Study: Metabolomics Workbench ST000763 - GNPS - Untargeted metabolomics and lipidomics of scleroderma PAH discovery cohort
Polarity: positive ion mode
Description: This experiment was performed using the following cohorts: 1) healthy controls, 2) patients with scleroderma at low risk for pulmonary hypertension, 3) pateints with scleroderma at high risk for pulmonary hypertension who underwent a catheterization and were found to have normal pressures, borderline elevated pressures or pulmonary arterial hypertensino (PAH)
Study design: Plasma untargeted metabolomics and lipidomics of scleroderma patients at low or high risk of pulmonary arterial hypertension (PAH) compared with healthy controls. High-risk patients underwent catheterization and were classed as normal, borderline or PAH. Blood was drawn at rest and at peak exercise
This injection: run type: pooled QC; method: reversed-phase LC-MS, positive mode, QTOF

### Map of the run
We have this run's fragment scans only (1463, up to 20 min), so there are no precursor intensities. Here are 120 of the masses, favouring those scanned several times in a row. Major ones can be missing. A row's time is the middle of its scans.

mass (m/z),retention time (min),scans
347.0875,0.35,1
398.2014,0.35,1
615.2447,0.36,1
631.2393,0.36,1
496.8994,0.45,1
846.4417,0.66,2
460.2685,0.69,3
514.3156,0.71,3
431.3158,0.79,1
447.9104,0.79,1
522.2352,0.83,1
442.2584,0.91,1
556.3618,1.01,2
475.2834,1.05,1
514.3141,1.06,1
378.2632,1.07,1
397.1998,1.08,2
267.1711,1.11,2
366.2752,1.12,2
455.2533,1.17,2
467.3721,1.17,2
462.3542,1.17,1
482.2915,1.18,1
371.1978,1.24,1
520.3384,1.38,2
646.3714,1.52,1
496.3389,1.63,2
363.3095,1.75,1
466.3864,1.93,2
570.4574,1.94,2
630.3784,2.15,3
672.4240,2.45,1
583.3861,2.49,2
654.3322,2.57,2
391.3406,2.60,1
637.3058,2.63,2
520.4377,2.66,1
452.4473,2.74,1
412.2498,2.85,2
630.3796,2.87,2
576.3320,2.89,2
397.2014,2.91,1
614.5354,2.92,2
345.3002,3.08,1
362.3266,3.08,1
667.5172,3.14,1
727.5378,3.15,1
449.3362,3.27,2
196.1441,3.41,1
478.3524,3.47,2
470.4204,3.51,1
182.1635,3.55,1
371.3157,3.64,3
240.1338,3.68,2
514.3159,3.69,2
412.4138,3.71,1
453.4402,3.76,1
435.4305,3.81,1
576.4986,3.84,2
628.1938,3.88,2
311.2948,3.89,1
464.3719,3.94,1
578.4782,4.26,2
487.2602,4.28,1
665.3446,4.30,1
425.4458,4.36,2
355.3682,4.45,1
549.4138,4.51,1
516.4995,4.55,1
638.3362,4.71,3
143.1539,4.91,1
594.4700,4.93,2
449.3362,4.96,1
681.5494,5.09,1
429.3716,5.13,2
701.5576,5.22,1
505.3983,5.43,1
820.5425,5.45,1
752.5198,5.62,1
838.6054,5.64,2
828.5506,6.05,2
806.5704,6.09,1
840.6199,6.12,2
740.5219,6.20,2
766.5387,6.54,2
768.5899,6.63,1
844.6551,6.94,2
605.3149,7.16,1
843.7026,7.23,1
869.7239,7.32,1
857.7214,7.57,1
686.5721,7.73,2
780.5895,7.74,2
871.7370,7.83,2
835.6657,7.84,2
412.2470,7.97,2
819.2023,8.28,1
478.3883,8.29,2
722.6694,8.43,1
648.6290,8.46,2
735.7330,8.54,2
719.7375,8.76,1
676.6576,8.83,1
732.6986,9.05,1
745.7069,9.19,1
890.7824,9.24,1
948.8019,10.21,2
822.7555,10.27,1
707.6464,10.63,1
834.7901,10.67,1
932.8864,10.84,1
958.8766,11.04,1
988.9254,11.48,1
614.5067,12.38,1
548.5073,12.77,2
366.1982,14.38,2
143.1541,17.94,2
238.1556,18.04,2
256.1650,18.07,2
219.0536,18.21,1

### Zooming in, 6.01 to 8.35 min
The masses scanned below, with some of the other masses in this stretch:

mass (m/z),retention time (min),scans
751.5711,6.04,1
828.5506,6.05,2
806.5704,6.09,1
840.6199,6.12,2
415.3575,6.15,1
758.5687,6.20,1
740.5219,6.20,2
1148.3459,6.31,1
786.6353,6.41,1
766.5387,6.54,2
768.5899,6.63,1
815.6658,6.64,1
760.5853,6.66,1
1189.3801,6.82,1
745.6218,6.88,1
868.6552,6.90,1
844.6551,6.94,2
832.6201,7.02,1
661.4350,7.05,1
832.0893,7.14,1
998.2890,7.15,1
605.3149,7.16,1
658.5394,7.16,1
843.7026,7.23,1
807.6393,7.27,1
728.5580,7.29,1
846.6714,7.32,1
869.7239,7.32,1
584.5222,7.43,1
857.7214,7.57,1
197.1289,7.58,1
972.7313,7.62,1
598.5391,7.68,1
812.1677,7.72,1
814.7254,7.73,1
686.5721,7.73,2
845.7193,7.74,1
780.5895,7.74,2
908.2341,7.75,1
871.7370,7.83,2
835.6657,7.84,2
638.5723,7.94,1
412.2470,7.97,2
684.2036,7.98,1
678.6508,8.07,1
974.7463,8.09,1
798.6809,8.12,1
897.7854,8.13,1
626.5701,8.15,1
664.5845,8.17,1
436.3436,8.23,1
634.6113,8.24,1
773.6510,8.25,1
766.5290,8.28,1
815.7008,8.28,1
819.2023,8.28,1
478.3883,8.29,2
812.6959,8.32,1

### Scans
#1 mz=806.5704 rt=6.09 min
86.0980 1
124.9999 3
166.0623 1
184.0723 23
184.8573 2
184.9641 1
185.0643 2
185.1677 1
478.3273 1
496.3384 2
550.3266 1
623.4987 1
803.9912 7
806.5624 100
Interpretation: [M+H]+ of PC 38:6, C46H80NO8P (rule-based lipid annotation).
Assigned peaks:
- 124.9999 C2H6O4P+
- 184.0723 C5H15NO4P+
- 496.3384 C24H51NO7P+
- 806.5624 C46H81NO8P+ (precursor)

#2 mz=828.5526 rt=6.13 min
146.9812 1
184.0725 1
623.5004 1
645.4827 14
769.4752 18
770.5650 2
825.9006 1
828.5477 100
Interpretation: Elutes with scan 1, and together they fit one molecule, C46H80NO8P, as [M+H]+ there and [M+Na]+ here. The ion is then C46H80NNaO8P+.
Assigned peaks:
- 769.4752 C43H71NaO8P+ (loss of C3H9N)
- 828.5477 C46H80NNaO8P+ (precursor)

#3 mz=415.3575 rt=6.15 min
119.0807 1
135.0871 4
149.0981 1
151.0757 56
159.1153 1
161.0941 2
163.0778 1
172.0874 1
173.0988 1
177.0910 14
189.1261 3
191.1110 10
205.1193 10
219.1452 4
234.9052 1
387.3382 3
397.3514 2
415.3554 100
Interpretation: Tentative formulas, best first: C28H47O2+ 0.38.

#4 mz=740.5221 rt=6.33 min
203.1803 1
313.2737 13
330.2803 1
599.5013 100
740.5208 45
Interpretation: Ion formula C41H75NO8P+; adduct and structure open. (p = 1.00). Likely class: Glycerophospholipids.
Assigned peaks:
- 313.2737 C19H37O3+
- 599.5013 C39H67O4+ (loss of C2H8NO4P)
- 740.5208 C41H75NO8P+ (precursor)

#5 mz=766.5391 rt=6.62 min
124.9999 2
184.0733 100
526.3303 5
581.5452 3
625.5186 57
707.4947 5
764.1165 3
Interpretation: Ion formula C43H77NO8P+; adduct and structure open. (p = 1.00). Likely class: Glycerophospholipids.
Assigned peaks:
- 184.0733 C5H15NO4P+
- 526.3303 C28H49NO6P+
- 625.5186 C41H69O4+ (loss of C2H8NO4P)

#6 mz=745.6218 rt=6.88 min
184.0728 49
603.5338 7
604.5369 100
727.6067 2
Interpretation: Ion formula C42H86N2O6P+; adduct and structure open.

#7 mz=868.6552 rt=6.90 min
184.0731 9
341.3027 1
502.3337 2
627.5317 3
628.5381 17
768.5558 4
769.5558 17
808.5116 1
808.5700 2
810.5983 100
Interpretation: Best ion formula, uncertain: C49H92N2O8P+. The selected precursor is its M+1 isotope peak. (p = 0.50)

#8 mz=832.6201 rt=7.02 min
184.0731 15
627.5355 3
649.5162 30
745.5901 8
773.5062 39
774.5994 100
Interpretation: Best ion formula, uncertain: C49H87NO7P+. This ion alone may not settle the call.

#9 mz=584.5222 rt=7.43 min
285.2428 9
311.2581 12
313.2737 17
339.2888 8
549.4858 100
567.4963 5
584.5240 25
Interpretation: Likely formula C35H66O5 ([M+NH4]+, ion C35H70NO5+). (p = 1.00). Likely class: Glycerolipids.
Assigned peaks:
- 285.2428 C17H33O3+
- 311.2581 C19H35O3+
- 313.2737 C19H37O3+
- 339.2888 C21H39O3+
- 549.4858 C35H65O4+ (loss of H2O + NH3)
- 567.4963 C35H67O5+ (loss of NH3)
- 584.5240 C35H70NO5+ (precursor)

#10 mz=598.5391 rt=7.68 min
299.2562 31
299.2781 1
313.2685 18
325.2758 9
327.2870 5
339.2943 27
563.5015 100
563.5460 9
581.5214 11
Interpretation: Precursor loses H2O + NH3 to 563.5015. Tentative formulas, best first: C36H72NO5+ 0.60. If right, neutral C36H68O5, [M+NH4]+. Assuming C36H72NO5+: fragment formulas: 563.5015 C36H67O4+, 299.2562 C18H35O3+. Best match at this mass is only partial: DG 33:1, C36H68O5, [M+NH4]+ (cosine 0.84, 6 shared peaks).

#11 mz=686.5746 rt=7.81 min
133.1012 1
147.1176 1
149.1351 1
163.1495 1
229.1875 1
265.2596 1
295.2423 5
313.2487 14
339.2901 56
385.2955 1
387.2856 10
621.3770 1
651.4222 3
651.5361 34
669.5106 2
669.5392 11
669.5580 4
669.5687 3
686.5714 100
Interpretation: Fragments are those of a diacylglycerol. Mass fits DG 18:1_22:5, C43H72O5, as [M+NH4]+.
Assigned peaks:
- 295.2423 C22H31+
- 339.2901 C21H39O3+
- 651.5361 C43H71O4+ (loss of H2O + NH3)
- 686.5714 C43H76NO5+ (precursor)

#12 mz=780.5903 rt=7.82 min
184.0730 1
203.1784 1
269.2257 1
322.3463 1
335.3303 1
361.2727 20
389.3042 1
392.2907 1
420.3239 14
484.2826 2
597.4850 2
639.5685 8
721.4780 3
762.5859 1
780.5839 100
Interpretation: Precursor ion composition C45H83NO7P+; no structure assigned.
Assigned peaks:
- 184.0730 C5H15NO4P+
- 335.3303 C23H43O+
- 361.2727 C23H37O3+
- 389.3042 C25H41O3+
- 484.2826 C25H43NO6P+
- 639.5685 C43H75O3+ (loss of C2H8NO4P)
- 780.5839 C45H83NO7P+ (precursor)

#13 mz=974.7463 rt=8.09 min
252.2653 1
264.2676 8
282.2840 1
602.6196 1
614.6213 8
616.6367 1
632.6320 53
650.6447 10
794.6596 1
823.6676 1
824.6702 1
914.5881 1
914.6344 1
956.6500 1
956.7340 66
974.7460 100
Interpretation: Likely formula C54H103NO13 ([M+H]+, ion C54H104NO13+). (p = 1.00). Likely class: Sphingolipids.
Assigned peaks:
- 264.2676 C18H34N+
- 614.6213 C42H80NO+
- 632.6320 C42H82NO2+
- 650.6447 C42H84NO3+
- 956.7340 C54H102NO12+ (loss of H2O)
- 974.7460 C54H104NO13+ (precursor)

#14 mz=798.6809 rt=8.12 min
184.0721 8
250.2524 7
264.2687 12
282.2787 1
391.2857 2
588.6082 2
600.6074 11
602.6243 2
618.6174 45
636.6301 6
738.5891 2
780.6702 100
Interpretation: Ion formula C47H92NO8+; adduct and structure open. (p = 1.00). Likely class: Sphingolipids.
Assigned peaks:
- 250.2524 C17H32N+
- 264.2687 C18H34N+
- 600.6074 C41H78NO+ (loss of C6H14O7)
- 618.6174 C41H80NO2+ (loss of C6H12O6)
- 636.6301 C41H82NO3+ (loss of C6H10O5)
- 780.6702 C47H90NO7+ (loss of H2O)

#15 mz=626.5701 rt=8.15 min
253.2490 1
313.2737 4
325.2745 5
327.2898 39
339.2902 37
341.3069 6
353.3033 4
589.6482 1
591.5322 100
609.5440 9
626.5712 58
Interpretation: diacylglycerol; DG 17:0_18:1; C38H72O5; [M+NH4]+. Chain lengths come from the fragments; sn-positions and double-bond positions are open.
Assigned peaks:
- 325.2745 C20H37O3+
- 327.2898 C20H39O3+
- 339.2902 C21H39O3+
- 341.3069 C21H41O3+
- 591.5322 C38H71O4+ (loss of H2O + NH3)
- 609.5440 C38H73O5+ (loss of NH3)
- 626.5712 C38H76NO5+ (precursor)

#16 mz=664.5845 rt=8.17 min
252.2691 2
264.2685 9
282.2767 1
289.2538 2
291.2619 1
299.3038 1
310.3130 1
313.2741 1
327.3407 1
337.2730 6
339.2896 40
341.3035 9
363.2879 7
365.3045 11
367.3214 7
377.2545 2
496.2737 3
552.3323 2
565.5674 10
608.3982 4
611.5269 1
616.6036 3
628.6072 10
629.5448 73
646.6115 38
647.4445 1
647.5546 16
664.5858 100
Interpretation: DG 38:3, C41H74O5, [M+NH4]+; diacylglycerol by its class-specific fragments. Only the total of carbons and double bonds is known.
Assigned peaks:
- 264.2685 C18H34N+
- 337.2730 C21H37O3+
- 339.2896 C21H39O3+
- 341.3035 C21H41O3+
- 363.2879 C23H39O3+
- 365.3045 C23H41O3+
- 367.3214 C23H43O3+
- 664.5858 C41H78NO5+ (precursor)

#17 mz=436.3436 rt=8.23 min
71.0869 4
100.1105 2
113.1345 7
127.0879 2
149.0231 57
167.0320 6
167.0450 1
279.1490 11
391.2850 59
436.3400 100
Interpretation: Likely formula C26H42O4 ([M+NH4]+, ion C26H46NO4+). (p = 0.93). Likely class: Benzene and substituted derivatives.
Assigned peaks:
- 149.0231 C8H5O3+
- 391.2850 C24H39O4+ (loss of C2H7N)
- 436.3400 C26H46NO4+ (precursor)

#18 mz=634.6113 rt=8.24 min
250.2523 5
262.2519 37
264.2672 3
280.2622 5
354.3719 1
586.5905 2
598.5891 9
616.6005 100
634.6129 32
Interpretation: Likely formula C41H79NO3 ([M+H]+, ion C41H80NO3+). (p = 0.99).
Assigned peaks:
- 250.2523 C17H32N+
- 262.2519 C18H32N+
- 280.2622 C18H34NO+
- 598.5891 C41H76NO+ (loss of 2 H2O)
- 616.6005 C41H78NO2+ (loss of H2O)
- 634.6129 C41H80NO3+ (precursor)

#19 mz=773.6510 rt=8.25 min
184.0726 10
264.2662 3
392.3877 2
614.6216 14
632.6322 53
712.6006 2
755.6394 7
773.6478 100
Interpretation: Ion formula C44H90N2O6P+; adduct and structure open. (p = 1.00). Likely class: Organic phosphoric acids and derivatives.
Assigned peaks:
- 184.0726 C5H15NO4P+
- 614.6216 C42H80NO+
- 632.6322 C42H82NO2+ (loss of C2H8NO4P)
- 712.6006 C42H83NO5P+ (loss of C2H7NO)
- 755.6394 C44H88N2O5P+ (loss of H2O)
- 773.6478 C44H90N2O6P+ (precursor)

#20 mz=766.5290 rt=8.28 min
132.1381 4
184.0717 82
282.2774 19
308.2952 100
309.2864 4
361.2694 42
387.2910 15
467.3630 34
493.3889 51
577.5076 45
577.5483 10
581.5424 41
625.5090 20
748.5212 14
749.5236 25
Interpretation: Precursor loses H2O to 748.5212, C2H8NO4P to 625.5090.

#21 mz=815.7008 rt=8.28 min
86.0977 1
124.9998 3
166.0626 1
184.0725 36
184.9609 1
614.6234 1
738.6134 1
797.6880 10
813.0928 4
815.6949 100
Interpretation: Lipid: SM 42:1;O2 (C47H95N2O6P, [M+H]+).
Assigned peaks:
- 124.9998 C2H6O4P+
- 184.0725 C5H15NO4P+
- 797.6880 C47H94N2O5P+ (loss of H2O)
- 815.6949 C47H96N2O6P+ (precursor)

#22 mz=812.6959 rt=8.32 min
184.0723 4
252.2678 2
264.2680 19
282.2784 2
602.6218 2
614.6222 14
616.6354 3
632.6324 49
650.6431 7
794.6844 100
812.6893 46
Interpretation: Ion formula C48H94NO8+; adduct and structure open. (p = 1.00). Likely class: Sphingolipids.
Assigned peaks:
- 264.2680 C18H34N+
- 614.6222 C42H80NO+ (loss of C6H14O7)
- 632.6324 C42H82NO2+ (loss of C6H12O6)
- 650.6431 C42H84NO3+ (loss of C6H10O5)
- 794.6844 C48H92NO7+ (loss of H2O)
- 812.6893 C48H94NO8+ (precursor)

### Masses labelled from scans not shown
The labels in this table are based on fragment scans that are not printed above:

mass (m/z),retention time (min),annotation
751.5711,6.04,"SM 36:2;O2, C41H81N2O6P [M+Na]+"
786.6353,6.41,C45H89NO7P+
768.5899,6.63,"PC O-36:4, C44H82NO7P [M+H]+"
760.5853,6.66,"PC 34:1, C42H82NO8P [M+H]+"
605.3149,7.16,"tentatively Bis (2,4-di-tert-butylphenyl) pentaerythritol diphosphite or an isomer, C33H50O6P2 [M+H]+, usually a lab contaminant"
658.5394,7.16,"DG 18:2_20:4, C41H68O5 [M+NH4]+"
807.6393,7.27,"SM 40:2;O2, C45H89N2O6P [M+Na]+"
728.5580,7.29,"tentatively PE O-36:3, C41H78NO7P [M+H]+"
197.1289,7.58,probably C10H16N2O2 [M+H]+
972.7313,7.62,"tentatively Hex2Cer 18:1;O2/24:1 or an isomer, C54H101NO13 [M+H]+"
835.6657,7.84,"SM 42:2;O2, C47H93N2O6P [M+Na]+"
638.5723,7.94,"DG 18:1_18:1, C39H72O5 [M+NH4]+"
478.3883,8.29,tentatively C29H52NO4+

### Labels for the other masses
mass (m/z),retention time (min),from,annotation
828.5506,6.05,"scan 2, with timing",probably [M+Na]+ of the molecule that gives 806.5704 (PC 38:6)
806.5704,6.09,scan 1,"PC 38:6, C46H80NO8P [M+H]+"
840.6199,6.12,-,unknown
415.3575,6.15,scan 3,unknown
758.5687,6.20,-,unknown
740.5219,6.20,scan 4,C41H75NO8P+
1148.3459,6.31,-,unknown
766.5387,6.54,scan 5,C43H77NO8P+
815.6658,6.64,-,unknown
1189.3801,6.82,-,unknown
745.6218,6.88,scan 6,probably C42H86N2O6P+
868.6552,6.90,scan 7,perhaps an isotope peak of C49H92N2O8P+
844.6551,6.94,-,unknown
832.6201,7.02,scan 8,tentatively C49H87NO7P+
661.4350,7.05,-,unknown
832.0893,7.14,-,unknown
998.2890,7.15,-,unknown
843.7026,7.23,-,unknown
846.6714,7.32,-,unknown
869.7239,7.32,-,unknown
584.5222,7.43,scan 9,probably C35H66O5 [M+NH4]+
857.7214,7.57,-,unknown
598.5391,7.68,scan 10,unknown
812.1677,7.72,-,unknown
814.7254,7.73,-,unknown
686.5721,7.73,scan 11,"DG 18:1_22:5, C43H72O5 [M+NH4]+"
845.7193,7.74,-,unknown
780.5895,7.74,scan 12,C45H83NO7P+
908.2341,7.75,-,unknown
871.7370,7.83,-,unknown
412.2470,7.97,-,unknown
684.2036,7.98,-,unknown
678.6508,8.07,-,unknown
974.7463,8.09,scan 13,probably C54H103NO13 [M+H]+
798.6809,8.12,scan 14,C47H92NO8+
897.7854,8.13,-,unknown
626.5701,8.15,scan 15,"DG 17:0_18:1, C38H72O5 [M+NH4]+"
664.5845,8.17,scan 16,"DG 38:3, C41H74O5 [M+NH4]+"
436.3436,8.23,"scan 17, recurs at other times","probably C26H42O4 [M+NH4]+ (perhaps background, or a peak's tail)"
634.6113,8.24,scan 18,probably C41H79NO3 [M+H]+
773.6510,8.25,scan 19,C44H90N2O6P+
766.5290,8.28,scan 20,unknown
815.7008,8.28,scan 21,"SM 42:1;O2, C47H95N2O6P [M+H]+"
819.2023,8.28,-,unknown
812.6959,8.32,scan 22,C48H94NO8+

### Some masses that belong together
- At 6.09 min, 2 masses probably come from one molecule, PC 38:6 (C46H80NO8P): 806.5704 [M+H]+ and 828.5506 [M+Na]+.